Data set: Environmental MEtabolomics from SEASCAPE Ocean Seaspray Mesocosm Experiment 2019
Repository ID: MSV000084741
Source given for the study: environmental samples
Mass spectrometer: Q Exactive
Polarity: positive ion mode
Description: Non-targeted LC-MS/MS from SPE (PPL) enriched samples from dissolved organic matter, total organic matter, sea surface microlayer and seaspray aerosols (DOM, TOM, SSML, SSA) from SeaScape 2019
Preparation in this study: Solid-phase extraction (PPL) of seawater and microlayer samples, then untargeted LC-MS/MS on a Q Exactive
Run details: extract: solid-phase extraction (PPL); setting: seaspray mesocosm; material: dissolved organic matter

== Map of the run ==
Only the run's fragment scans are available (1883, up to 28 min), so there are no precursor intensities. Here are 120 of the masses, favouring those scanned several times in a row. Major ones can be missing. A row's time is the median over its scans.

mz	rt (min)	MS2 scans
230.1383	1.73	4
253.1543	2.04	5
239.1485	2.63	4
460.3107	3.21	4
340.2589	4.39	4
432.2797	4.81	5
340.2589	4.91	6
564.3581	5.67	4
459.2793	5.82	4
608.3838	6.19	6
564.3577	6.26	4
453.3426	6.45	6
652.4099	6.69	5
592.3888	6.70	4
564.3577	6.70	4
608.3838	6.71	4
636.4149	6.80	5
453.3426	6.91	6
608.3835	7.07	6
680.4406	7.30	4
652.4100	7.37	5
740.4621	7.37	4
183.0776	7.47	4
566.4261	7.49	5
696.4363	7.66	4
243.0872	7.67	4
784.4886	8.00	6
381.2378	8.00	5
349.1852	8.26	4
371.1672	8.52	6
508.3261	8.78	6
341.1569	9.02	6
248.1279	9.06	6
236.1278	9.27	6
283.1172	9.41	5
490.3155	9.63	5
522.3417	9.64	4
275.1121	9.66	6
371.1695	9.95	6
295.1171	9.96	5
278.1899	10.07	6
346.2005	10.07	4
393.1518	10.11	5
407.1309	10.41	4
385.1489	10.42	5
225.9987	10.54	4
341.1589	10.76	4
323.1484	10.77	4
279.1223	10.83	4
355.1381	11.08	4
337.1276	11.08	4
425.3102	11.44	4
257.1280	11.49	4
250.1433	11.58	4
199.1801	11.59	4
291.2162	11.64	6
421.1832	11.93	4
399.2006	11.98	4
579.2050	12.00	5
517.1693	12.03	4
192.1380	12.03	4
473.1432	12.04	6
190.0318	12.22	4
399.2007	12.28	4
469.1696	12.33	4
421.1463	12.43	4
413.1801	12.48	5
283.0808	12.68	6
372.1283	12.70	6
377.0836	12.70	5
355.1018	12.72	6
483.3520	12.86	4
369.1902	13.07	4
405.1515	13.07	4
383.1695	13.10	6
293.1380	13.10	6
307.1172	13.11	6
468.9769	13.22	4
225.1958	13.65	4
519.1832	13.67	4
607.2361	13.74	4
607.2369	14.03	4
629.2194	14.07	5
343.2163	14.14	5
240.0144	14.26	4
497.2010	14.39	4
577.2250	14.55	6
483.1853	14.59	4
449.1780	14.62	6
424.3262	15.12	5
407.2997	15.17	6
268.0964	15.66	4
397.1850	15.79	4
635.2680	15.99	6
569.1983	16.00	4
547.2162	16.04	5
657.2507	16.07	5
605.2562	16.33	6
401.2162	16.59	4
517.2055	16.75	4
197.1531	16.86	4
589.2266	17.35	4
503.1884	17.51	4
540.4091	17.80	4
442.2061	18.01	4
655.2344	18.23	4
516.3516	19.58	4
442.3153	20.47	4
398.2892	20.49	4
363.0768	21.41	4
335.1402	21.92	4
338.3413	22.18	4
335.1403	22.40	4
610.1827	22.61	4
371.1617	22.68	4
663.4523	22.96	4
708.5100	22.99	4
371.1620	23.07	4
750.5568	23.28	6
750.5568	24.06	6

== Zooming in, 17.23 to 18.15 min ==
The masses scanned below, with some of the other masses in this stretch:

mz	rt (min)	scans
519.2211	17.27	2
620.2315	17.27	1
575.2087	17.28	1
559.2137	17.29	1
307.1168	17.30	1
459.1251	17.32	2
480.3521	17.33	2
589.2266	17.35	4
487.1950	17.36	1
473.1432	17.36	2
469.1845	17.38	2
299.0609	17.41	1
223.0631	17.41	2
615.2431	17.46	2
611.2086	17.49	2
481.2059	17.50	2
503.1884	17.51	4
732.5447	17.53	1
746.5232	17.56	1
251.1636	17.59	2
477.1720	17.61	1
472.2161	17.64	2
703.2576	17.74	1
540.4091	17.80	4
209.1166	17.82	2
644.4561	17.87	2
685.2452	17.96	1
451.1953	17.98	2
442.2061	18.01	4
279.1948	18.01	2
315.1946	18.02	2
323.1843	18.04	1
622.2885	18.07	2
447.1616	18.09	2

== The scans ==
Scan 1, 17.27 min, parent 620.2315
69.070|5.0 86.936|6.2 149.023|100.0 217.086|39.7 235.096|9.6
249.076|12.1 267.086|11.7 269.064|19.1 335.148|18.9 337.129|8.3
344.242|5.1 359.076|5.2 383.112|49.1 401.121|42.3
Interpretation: C30H38NO13+; most likely C30H34O13 as [M+NH4]+. No structure assigned. Confidence 0.86.

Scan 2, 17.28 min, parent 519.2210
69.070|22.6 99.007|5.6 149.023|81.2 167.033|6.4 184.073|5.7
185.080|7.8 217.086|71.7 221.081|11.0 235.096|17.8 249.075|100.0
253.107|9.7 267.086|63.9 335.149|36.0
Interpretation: Small ions: 99.007 C4H3O3+, 69.070 C5H9+. Candidate ion formulas, none certain: C21H36N4O9P+, score 0.12. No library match.

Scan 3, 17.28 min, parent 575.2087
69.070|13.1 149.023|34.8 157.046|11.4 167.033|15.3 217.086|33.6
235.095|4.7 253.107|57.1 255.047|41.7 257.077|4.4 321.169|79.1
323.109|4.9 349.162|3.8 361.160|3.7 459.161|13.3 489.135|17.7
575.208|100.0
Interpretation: C27H36NaO12+; most likely C27H36O12 as [M+Na]+. No structure assigned. Confidence 0.94.

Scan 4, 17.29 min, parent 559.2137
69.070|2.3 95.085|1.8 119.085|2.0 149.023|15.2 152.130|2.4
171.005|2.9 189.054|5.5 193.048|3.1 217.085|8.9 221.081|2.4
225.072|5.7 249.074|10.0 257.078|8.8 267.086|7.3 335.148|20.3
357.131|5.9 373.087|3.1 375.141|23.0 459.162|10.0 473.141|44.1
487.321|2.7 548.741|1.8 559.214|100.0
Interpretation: Fragment formulas: 473.141 C22H26NaO10+, 375.141 C18H24NaO7+, 335.148 C18H23O6+. C27H36NaO11+; most likely C27H36O11 as [M+Na]+. No structure assigned. Confidence 0.86.

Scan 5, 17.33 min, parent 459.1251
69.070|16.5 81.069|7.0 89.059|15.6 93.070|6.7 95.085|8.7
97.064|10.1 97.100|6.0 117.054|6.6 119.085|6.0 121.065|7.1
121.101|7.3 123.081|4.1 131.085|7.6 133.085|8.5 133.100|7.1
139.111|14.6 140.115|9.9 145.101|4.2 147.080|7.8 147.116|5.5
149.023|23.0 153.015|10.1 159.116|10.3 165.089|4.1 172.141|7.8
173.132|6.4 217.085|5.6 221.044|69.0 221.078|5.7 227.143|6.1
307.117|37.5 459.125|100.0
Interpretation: C21H24NaO10+; most likely C21H24O10 as [M+Na]+. No structure assigned. Confidence 0.72.
Candidates for C21H24O10 [M+Na]+, with the chance of each: Phloridzin, O=C(CCc1ccc(O)cc1)c1c(O)cc(O)cc1OC1OC(CO)C(O)C(O)C1O: 0.18 | Trilobatin, O=C(CCc1ccc(O)cc1)c1c(O)cc(OC2OC(CO)C(O)C(O)C2O)cc1O: 0.05 | something else: 0.77

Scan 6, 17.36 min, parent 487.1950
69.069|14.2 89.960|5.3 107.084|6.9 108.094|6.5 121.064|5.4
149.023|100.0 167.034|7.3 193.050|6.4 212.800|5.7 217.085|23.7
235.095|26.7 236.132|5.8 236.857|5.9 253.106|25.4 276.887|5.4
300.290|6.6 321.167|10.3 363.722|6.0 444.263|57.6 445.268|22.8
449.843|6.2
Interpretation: The ion is C26H31O9+. This scan alone may not settle the call. Confidence 0.92.

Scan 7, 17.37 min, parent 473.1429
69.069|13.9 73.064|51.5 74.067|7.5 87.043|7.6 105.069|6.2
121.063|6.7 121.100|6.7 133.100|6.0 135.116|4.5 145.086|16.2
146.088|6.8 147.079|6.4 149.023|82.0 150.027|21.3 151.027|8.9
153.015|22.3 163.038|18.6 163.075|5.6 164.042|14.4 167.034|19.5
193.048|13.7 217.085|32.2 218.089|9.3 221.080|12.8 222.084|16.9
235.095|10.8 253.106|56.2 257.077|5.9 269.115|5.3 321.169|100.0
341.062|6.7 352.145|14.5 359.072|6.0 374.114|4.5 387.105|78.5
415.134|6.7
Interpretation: Best ion formula, uncertain: C24H25O10+. This scan alone may not settle the call. Confidence 0.71.
Candidates for C24H24O10 [M+H]+, with the chance of each: O=C1OCCOCCOC(=O)c2ccc(cc2)C(=O)OCCOCCOC(=O)c2ccc1cc2: 0.26 | O=C1OCCOCCOC(=O)c2ccccc2C(=O)OCCOCCOC(=O)c2ccccc21: 0.06 | something else: 0.68

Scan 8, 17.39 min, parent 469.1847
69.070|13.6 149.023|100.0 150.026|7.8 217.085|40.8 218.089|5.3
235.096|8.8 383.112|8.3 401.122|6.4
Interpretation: Assigned product ions: 235.096 C13H15O4+, 217.085 C13H13O3+, 149.023 C8H5O3+, 69.070 C5H9+. Best ion formula, uncertain: C26H29O8+. Confidence 0.58.

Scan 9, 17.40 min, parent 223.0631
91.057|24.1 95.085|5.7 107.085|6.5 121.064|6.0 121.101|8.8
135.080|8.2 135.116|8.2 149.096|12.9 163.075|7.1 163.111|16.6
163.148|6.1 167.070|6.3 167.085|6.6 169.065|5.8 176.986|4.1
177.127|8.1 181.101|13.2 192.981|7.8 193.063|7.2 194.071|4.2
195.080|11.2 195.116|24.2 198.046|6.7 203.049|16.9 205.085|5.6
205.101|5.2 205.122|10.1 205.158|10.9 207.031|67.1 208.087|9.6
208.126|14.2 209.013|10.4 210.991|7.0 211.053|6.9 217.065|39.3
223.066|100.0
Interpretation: Small ions: 135.080 C9H11O+, 121.064 C8H9O+, 107.085 C8H11+, 95.085 C7H11+. No formula scored well. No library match.

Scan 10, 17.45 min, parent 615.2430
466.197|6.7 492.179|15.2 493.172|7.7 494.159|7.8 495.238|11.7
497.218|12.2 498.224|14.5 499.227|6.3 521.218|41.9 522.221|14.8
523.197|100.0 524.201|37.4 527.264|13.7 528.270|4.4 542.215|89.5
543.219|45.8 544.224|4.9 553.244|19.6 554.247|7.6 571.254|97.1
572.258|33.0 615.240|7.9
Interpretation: Best ion formula, uncertain: C33H35N4O8+. The call may need more than this one scan. Confidence 0.59.

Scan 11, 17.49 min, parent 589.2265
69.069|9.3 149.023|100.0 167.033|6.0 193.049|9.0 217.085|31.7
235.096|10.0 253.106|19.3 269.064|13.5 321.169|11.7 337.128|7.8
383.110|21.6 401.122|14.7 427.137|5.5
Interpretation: C30H37O12+; most likely C30H36O12 as [M+H]+. No structure assigned. Confidence 0.80.

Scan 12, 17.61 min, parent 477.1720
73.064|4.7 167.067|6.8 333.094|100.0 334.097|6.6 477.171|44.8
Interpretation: The ion is C22H30NaO10+. Confidence 0.97.

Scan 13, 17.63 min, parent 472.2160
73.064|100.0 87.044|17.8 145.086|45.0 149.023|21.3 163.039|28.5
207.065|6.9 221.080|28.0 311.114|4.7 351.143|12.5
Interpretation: C22H34NO10+; most likely C22H30O10 as [M+NH4]+. No structure assigned. Confidence 0.99.

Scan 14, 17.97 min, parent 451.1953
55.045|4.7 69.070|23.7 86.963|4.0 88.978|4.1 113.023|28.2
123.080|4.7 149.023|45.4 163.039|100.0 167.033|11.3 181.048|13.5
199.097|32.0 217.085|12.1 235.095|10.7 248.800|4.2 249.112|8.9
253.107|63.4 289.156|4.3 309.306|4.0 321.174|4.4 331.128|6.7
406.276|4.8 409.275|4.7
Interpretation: Assigned ions: 253.107 C13H17O5+, 199.097 C10H15O4+, 163.039 C9H7O3+, 149.023 C8H5O3+, 113.023 C5H5O3+, 69.070 C5H9+. The ion is C23H31O9+. Confidence 0.94. Class: Benzene and substituted derivatives.

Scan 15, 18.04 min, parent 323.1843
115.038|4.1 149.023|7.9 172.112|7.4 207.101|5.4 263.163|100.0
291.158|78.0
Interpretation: C18H27O5+; most likely C18H26O5 as [M+H]+. No structure assigned. Confidence 0.96.

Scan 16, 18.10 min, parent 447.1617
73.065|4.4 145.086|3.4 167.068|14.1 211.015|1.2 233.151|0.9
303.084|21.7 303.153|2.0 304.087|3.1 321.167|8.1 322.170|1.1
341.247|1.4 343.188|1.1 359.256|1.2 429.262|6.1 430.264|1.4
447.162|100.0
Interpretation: Best ion formula, uncertain: C21H28NaO9+. Confidence 0.60.

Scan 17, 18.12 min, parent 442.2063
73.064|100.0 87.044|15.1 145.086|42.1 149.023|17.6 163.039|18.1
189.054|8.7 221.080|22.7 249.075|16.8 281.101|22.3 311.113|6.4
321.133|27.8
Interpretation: Assigned product ions: 145.086 C7H13O3+, 73.064 C4H9O+. C21H32NO9+; most likely C21H28O9 as [M+NH4]+. No structure assigned. Confidence 0.91.

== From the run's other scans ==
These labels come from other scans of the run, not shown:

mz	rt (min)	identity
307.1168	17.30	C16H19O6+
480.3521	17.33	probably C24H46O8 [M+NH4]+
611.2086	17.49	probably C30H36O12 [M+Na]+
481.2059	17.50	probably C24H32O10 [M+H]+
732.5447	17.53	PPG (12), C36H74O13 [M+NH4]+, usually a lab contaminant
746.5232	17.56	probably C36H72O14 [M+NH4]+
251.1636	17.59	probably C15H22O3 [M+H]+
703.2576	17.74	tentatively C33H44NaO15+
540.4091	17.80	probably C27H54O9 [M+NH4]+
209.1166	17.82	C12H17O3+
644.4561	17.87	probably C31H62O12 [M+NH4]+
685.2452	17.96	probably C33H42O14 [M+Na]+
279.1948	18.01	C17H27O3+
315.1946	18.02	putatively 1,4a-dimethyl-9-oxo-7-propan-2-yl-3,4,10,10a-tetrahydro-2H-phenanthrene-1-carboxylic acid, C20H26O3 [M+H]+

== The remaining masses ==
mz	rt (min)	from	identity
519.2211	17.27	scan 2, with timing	probably [M+H-H2O]+ of the molecule that gives 559.2137 (C27H36O11)
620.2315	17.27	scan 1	probably C30H34O13 [M+NH4]+
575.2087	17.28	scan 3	probably C27H36O12 [M+Na]+
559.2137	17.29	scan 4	probably C27H36O11 [M+Na]+
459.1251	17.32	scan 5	probably C21H24O10 [M+Na]+
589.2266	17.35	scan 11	probably C30H36O12 [M+H]+
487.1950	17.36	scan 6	probably C26H31O9+
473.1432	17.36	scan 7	tentatively C24H25O10+
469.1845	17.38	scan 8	tentatively C26H29O8+
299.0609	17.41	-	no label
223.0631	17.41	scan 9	no label
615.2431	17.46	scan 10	tentatively C33H35N4O8+
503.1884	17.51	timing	probably [M+Na]+ of the molecule that gives 481.2059 (C24H32O10)
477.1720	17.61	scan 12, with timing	probably [M+Na]+ of the molecule that gives 472.2161 (C22H30O10)
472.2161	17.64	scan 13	probably C22H30O10 [M+NH4]+
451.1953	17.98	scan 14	C23H31O9+
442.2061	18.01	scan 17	probably C21H28O9 [M+NH4]+
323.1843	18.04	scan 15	probably C18H26O5 [M+H]+
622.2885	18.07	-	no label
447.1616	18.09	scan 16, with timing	probably [M+Na]+ of the molecule that gives 442.2061 (C21H28O9)

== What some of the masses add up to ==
- At 17.29 min, 2 masses probably come from one molecule, C27H36O11: 559.2137 [M+Na]+ and 519.2211 [M+H-H2O]+.
- At 17.50 min, 2 masses probably come from one molecule, C24H32O10: 481.2059 [M+H]+ and 503.1884 [M+Na]+.
- At 17.64 min, 2 masses probably come from one molecule, C22H30O10: 472.2161 [M+NH4]+ and 477.1720 [M+Na]+.
- At 18.01 min, 2 masses probably come from one molecule, C21H28O9: 442.2061 [M+NH4]+ and 447.1616 [M+Na]+.